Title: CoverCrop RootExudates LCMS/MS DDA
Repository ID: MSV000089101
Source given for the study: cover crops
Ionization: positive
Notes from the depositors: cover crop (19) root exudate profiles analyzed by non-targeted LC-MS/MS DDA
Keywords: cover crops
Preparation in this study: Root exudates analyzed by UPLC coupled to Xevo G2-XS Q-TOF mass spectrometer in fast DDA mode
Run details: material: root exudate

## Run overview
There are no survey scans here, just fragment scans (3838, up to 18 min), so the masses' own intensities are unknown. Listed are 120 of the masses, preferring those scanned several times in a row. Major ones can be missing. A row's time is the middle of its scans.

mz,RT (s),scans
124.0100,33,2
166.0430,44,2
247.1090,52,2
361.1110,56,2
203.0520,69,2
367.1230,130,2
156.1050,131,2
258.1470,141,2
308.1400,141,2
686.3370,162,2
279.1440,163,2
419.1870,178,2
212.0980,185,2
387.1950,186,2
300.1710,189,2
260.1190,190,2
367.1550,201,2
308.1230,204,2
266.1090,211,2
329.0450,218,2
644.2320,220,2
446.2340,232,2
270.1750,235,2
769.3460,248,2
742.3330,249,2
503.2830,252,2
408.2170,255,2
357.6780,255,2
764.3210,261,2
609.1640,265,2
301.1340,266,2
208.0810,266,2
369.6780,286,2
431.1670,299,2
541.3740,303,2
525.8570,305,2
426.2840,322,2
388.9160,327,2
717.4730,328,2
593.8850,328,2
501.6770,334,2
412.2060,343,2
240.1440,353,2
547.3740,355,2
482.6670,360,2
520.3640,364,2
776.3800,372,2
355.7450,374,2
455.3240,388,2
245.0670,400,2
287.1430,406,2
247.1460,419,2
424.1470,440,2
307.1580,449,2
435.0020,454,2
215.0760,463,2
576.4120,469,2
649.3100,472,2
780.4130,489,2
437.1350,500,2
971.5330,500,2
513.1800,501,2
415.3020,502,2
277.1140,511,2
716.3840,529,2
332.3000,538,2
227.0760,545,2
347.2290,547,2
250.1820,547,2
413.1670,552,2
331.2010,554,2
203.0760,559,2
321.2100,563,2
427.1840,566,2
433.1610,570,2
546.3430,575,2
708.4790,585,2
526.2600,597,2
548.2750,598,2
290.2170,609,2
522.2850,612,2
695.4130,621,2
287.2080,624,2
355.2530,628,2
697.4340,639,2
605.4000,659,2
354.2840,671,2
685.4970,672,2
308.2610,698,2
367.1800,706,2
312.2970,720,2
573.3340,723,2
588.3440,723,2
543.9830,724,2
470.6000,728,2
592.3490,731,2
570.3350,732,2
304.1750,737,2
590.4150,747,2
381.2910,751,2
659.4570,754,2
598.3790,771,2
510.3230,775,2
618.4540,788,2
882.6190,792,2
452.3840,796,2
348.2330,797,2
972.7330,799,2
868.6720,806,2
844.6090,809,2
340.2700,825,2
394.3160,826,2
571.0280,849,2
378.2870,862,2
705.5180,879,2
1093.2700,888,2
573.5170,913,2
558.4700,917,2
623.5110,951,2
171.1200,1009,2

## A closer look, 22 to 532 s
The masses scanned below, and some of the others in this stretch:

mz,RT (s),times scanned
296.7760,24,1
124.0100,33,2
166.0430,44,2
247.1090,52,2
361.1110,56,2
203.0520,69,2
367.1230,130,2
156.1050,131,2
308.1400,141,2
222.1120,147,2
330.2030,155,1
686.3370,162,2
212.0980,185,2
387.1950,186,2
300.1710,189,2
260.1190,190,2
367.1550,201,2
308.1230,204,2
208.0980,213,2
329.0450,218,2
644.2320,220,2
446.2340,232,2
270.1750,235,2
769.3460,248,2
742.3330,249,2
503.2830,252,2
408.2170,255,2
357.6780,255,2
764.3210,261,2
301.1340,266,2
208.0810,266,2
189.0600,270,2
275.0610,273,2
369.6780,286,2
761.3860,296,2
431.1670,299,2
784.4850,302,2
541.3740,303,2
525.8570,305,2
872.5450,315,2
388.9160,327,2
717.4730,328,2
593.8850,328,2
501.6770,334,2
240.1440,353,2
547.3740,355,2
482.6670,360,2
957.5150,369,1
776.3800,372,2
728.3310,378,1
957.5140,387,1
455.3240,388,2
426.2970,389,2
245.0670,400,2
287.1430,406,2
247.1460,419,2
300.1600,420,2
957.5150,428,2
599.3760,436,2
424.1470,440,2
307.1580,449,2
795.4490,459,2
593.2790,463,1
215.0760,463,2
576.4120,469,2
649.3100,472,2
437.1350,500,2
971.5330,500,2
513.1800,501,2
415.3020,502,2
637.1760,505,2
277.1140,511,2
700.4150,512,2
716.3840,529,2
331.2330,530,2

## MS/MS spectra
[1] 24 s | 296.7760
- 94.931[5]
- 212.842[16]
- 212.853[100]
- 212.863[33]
Reads as inorganic or metal-containing ion.

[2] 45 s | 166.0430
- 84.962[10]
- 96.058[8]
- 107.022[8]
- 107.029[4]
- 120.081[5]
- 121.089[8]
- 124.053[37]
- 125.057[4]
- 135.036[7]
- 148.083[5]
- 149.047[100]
Reads as siloxane background ion.

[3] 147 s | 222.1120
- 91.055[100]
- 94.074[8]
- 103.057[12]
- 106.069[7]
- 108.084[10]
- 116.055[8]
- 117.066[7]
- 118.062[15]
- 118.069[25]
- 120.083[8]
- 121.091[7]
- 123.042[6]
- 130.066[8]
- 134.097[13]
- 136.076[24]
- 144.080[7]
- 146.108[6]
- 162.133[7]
Ion formula C12H16NO3+; adduct and structure open.
Peak assignments: m/z 91.055 C7H7+; m/z 130.066 C9H8N+ loss of C3H8O3; m/z 134.097 C9H12N+ loss of C3H4O3; m/z 136.076 C8H10NO+ loss of C4H6O2; m/z 144.080 C10H10N+ loss of C2H6O3

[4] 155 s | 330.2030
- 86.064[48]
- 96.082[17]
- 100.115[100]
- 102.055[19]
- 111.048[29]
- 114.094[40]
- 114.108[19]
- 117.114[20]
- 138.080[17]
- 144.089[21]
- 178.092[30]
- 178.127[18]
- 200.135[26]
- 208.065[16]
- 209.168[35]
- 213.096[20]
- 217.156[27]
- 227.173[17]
Ion formula probably C18H29NNaO3+. Some main peaks are unassigned, so the spectrum may be mixed.

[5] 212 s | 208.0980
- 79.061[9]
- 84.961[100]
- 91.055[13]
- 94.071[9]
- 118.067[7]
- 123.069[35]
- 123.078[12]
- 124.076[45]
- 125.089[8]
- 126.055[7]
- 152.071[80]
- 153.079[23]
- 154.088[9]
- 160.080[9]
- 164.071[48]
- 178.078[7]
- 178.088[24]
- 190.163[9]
Ion formula probably C11H14NO3+.
Candidates for C11H13NO3 [M+H]+, with the chance of each: 0.24 Toloxatone, Cc1cccc(N2CC(CO)OC2=O)c1; 0.76 not listed
Peak assignments: m/z 91.055 C7H7+; m/z 124.076 C7H10NO+ loss of C4H4O2; m/z 126.055 C6H8NO2+ loss of C5H6O; m/z 152.071 C8H10NO2+ loss of C3H4O; m/z 164.071 C9H10NO2+ loss of C2H4O; m/z 178.088 C10H12NO2+ loss of CH2O

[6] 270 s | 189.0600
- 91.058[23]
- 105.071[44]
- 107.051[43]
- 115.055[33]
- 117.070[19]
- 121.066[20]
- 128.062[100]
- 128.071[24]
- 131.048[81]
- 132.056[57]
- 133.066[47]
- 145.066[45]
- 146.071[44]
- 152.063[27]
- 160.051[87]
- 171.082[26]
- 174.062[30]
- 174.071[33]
Ion formula probably C8H13O3S+. The call may need more than this one scan. Some main peaks are unassigned, so the spectrum may be mixed.

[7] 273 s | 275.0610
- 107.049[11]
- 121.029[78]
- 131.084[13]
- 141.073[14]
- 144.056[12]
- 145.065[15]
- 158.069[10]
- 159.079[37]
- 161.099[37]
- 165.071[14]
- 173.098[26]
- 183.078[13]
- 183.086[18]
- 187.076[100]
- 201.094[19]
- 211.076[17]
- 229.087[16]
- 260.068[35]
Probably not a sample metabolite as such: calcium adduct ion, CaC13H15O4+.

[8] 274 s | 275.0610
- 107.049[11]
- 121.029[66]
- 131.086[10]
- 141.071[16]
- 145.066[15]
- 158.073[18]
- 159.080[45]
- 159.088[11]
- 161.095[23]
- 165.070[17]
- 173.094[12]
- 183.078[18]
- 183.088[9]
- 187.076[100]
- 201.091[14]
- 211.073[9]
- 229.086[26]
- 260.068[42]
Probably not a sample metabolite as such: calcium adduct ion, CaC13H15O4+.

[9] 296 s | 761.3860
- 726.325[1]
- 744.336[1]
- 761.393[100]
Ion formula probably C32H66KO17+. Another ion of the same compound would help confirm this.

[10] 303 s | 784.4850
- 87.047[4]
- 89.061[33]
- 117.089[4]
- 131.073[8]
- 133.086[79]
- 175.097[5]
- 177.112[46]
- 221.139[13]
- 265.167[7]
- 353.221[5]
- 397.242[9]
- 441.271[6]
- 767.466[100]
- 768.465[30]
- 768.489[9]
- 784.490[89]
Ion formula C34H74NO18+; adduct and structure open. Likely class: Organooxygen compounds.
Peak assignments: m/z 89.061 C4H9O2+; m/z 133.086 C6H13O3+; m/z 175.097 C8H15O4+; m/z 177.112 C8H17O4+; m/z 221.139 C10H21O5+; m/z 397.242 C18H37O9+; m/z 767.466 C34H71O18+ loss of NH3; m/z 768.465 C33H70NO18+ loss of CH4; m/z 784.490 precursor

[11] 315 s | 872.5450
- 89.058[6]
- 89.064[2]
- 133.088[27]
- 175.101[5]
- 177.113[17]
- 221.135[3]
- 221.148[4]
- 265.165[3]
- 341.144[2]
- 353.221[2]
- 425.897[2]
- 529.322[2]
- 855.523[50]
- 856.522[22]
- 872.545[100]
Ion formula probably C38H82NO20+.
Peak assignments: m/z 177.113 C8H17O4+; m/z 265.165 C12H25O6+; m/z 341.144 C13H25O10+; m/z 855.523 C38H79O20+ loss of NH3; m/z 872.545 precursor

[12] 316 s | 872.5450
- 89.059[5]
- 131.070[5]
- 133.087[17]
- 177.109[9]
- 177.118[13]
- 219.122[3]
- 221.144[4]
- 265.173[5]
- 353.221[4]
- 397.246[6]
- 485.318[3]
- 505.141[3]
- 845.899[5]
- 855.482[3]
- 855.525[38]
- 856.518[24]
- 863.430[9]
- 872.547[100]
Ion formula probably C38H82NO20+.

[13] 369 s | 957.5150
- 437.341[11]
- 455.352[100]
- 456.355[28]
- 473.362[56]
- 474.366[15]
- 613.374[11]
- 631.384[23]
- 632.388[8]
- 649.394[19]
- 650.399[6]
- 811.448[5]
Likely formula C48H76O19 ([M+H]+, ion C48H77O19+). This scan alone may not settle the call.
Peak assignments: m/z 437.341 C30H45O2+; m/z 455.352 C30H47O3+; m/z 473.362 C30H49O4+; m/z 811.448 C42H67O15+

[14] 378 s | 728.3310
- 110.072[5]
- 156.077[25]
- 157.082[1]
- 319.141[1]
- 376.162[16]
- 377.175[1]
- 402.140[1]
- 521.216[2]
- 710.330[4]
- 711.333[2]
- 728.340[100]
Ion formula probably C38H46N7O8+.
Peak assignments: m/z 110.072 C5H8N3+; m/z 156.077 C6H10N3O2+; m/z 376.162 C17H22N5O5+; m/z 710.330 C38H44N7O7+ loss of H2O; m/z 728.340 precursor

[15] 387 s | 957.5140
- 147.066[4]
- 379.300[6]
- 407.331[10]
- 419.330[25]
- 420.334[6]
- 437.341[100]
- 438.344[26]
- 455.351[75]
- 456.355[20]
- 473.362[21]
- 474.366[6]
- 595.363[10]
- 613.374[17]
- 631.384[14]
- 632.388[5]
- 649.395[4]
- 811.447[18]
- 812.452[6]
Likely formula C48H76O19 ([M+H]+, ion C48H77O19+).
Peak assignments: m/z 147.066 C6H11O4+; m/z 379.300 C27H39O+; m/z 407.331 C29H43O+; m/z 419.330 C30H43O+; m/z 437.341 C30H45O2+; m/z 455.351 C30H47O3+; m/z 473.362 C30H49O4+; m/z 595.363 C36H51O7+; m/z 811.447 C42H67O15+

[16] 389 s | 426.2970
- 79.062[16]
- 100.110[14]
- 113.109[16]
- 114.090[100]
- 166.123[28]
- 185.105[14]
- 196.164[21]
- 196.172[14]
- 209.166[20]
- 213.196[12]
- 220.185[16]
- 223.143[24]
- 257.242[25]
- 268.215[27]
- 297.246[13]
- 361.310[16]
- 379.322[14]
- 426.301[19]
Tentatively Jervine, CC1=C2C(=O)C3C(CC=C4CC(O)CCC43C)C2CCC12OC1CC(C)CNC1C2C (C27H39NO3, [M+H]+).

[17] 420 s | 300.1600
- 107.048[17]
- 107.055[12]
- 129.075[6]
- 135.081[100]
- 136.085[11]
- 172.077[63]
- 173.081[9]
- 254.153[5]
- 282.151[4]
Ion formula probably C18H22NO3+.
Candidates for C18H21NO3 [M+H]+, with the chance of each: 0.13 2-[(4-ethoxyphenyl)methylamino]-3-phenylpropanoic acid, CCOc1ccc(CNC(Cc2ccccc2)C(=O)O)cc1; 0.06 CCOc1ccc(CNCCc2ccc3c(c2)OCO3)cc1; 0.06 CC(Cc1ccc(O)cc1)NC(Cc1ccccc1)C(=O)O (in silico); 0.75 not listed
Peak assignments: m/z 107.048 C7H7O+; m/z 135.081 C9H11O+; m/z 172.077 C11H10NO+; m/z 254.153 C17H20NO+ loss of CH2O2; m/z 282.151 C18H20NO2+ loss of H2O

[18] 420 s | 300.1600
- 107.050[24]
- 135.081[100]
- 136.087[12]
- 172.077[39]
Ion formula probably C18H22NO3+.
Candidates for C18H21NO3 [M+H]+, with the chance of each: 0.13 2-[(4-ethoxyphenyl)methylamino]-3-phenylpropanoic acid, CCOc1ccc(CNC(Cc2ccccc2)C(=O)O)cc1; 0.06 CCOc1ccc(CNCCc2ccc3c(c2)OCO3)cc1; 0.06 CC(Cc1ccc(O)cc1)NC(Cc1ccccc1)C(=O)O (in silico); 0.75 not listed
Peak assignments: m/z 107.050 C7H7O+; m/z 135.081 C9H11O+; m/z 172.077 C11H10NO+

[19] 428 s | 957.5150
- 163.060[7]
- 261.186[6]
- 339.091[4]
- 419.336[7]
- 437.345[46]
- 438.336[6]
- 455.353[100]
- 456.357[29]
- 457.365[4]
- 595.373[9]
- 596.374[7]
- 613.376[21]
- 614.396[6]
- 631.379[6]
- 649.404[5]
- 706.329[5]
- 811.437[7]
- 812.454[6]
Likely formula C48H76O19 ([M+H]+, ion C48H77O19+).
Peak assignments: m/z 163.060 C6H11O5+; m/z 261.186 C17H25O2+; m/z 339.091 C12H19O11+; m/z 419.336 C23H47O6+; m/z 455.353 C30H47O3+; m/z 457.365 C30H49O3+; m/z 595.373 C29H55O12+; m/z 631.379 C36H55O9+; m/z 649.404 C29H61O15+; m/z 811.437 C38H67O18+

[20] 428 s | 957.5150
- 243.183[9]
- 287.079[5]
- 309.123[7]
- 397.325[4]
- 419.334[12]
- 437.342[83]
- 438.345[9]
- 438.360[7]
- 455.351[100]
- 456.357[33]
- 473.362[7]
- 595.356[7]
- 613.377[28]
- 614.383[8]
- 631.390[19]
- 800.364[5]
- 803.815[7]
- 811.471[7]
Likely formula C48H76O19 ([M+H]+, ion C48H77O19+).
Peak assignments: m/z 437.342 C30H45O2+; m/z 455.351 C30H47O3+; m/z 473.362 C30H49O4+; m/z 811.471 C39H71O17+

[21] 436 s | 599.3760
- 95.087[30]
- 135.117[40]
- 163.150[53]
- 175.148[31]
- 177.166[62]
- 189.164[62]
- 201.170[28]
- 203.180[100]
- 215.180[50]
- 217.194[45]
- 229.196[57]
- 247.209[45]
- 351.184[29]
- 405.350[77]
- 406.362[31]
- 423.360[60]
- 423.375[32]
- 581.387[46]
Ion formula probably C36H55O5S+.
Peak assignments: m/z 95.087 C7H11+; m/z 135.117 C10H15+; m/z 175.148 C13H19+; m/z 189.164 C14H21+; m/z 203.180 C15H23+; m/z 215.180 C16H23+; m/z 217.194 C16H25+; m/z 229.196 C17H25+; m/z 247.209 C14H31OS+; m/z 405.350 C30H45+; m/z 423.360 C30H47O+

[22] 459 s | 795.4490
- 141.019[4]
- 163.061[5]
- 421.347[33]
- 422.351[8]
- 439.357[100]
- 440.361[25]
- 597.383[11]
[M+H]+ of C42H66O14; probably CC1(C)CC(=O)C2(C)CCC3(C)C(=CCC4C5(C)CCC(OC6OC(C(=O)O)C(O)C(O)C6OC6OC(CO)C(O)C(O)C6O)C(C)(CO)C5CCC43C)C2C1 or a near isomer.
Peak assignments: m/z 141.019 C6H5O4+; m/z 163.061 C6H11O5+; m/z 421.347 C30H45O+; m/z 439.357 C30H47O2+

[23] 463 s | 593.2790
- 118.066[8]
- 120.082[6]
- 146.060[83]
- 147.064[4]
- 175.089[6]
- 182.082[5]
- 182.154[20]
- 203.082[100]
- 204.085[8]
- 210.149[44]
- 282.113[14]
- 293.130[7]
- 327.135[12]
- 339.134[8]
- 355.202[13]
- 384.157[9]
Likely formula C32H37N3O5S ([M+NH4]+, ion C32H41N4O5S+).
Peak assignments: m/z 118.066 C8H8N+; m/z 120.082 C8H10N+; m/z 146.060 C9H8NO+; m/z 175.089 C7H15N2OS+; m/z 182.082 C9H12NO3+; m/z 182.154 C11H20NO+; m/z 203.082 C11H11N2O2+; m/z 210.149 C12H20NO2+

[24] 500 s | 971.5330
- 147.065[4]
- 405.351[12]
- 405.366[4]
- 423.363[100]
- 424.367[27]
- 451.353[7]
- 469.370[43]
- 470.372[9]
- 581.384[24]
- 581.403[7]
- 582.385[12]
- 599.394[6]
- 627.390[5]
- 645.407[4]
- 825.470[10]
Likely formula C49H78O19 ([M+H]+, ion C49H79O19+).
Peak assignments: m/z 147.065 C6H11O4+; m/z 405.351 C30H45+; m/z 423.363 C30H47O+; m/z 451.353 C31H47O2+; m/z 469.370 C31H49O3+; m/z 581.403 C33H57O8+; m/z 599.394 C36H55O7+; m/z 645.407 C30H61O14+; m/z 825.470 C43H69O15+

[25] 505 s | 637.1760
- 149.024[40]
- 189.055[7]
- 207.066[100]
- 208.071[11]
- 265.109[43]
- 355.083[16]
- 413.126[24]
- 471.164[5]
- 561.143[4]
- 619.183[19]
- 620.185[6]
Ion formula probably C29H33O16+.
Peak assignments: m/z 149.024 C8H5O3+; m/z 189.055 C11H9O3+; m/z 207.066 C11H11O4+; m/z 265.109 C14H17O5+; m/z 355.083 C19H15O7+; m/z 471.164 C25H27O9+; m/z 561.143 C23H29O16+ loss of C6H4

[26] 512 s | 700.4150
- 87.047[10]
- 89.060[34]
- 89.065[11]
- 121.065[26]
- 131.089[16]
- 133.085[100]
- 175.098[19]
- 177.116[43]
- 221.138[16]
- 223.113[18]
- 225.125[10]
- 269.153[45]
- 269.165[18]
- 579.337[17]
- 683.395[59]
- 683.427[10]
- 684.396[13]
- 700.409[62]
Ion formula probably C32H62NO15+. The call may need more than this one scan.
Peak assignments: m/z 89.060 C4H9O2+; m/z 121.065 C8H9O+; m/z 133.085 C6H13O3+; m/z 175.098 C8H15O4+; m/z 221.138 C10H21O5+; m/z 223.113 C16H15O+; m/z 269.153 C18H21O2+; m/z 579.337 C28H51O12+; m/z 700.409 precursor

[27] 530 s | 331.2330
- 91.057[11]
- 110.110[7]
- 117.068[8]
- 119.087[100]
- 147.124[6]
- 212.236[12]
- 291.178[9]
Ion formula probably C15H31N4O4+. The call may need more than this one scan.
Peak assignments: m/z 117.068 C9H9+; m/z 119.087 C9H11+; m/z 147.124 C5H15N4O+; m/z 212.236 C14H30N+

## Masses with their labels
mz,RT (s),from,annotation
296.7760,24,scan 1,probably an inorganic or metal-containing ion
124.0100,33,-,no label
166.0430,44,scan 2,probably a siloxane background ion
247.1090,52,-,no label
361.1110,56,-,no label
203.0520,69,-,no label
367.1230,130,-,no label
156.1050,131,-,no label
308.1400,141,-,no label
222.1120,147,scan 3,C12H16NO3+
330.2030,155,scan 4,tentatively C18H29NNaO3+ (the spectrum may be mixed)
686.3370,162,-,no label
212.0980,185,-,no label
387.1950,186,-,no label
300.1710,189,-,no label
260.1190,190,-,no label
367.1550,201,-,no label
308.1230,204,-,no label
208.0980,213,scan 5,tentatively C11H14NO3+
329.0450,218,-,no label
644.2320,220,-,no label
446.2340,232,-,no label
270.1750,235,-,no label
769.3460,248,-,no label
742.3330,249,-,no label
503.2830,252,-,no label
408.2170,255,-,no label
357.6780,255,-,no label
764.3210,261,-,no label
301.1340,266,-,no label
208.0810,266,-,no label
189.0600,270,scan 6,tentatively C8H13O3S+ (the spectrum may be mixed)
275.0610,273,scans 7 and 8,probably a calcium adduct ion
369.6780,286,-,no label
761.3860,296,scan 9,tentatively C32H66KO17+
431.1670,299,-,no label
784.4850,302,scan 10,C34H74NO18+
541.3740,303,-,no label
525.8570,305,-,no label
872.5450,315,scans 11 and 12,tentatively C38H82NO20+
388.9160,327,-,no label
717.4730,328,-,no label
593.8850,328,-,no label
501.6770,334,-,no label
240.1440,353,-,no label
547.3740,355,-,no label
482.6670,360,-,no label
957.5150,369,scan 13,probably C48H76O19 [M+H]+
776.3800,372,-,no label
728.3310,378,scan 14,tentatively C38H46N7O8+
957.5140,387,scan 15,probably C48H76O19 [M+H]+
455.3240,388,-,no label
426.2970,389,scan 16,"tentatively Jervine, C27H39NO3 [M+H]+"
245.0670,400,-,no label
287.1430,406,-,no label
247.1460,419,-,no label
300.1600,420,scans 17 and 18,tentatively C18H22NO3+
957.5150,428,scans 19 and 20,probably C48H76O19 [M+H]+
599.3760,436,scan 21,tentatively C36H55O5S+
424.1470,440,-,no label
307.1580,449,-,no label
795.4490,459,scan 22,"likely CC1(C)CC(=O)C2(C)CCC3(C)C(=CCC4C5(C)CCC(OC6OC(C(=O)O)C(O)C(O)C6OC6OC(CO)C(O)C(O)C6O)C(C)(CO)C5CCC43C)C2C1 or an isomer, C42H66O14 [M+H]+"
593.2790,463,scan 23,probably C32H37N3O5S [M+NH4]+
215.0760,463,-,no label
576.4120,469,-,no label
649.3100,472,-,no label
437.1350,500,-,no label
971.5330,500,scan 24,probably C49H78O19 [M+H]+
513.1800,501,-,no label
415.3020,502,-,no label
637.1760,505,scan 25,tentatively C29H33O16+
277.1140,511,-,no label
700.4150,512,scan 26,tentatively C32H62NO15+
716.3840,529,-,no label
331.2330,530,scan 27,tentatively C15H31N4O4+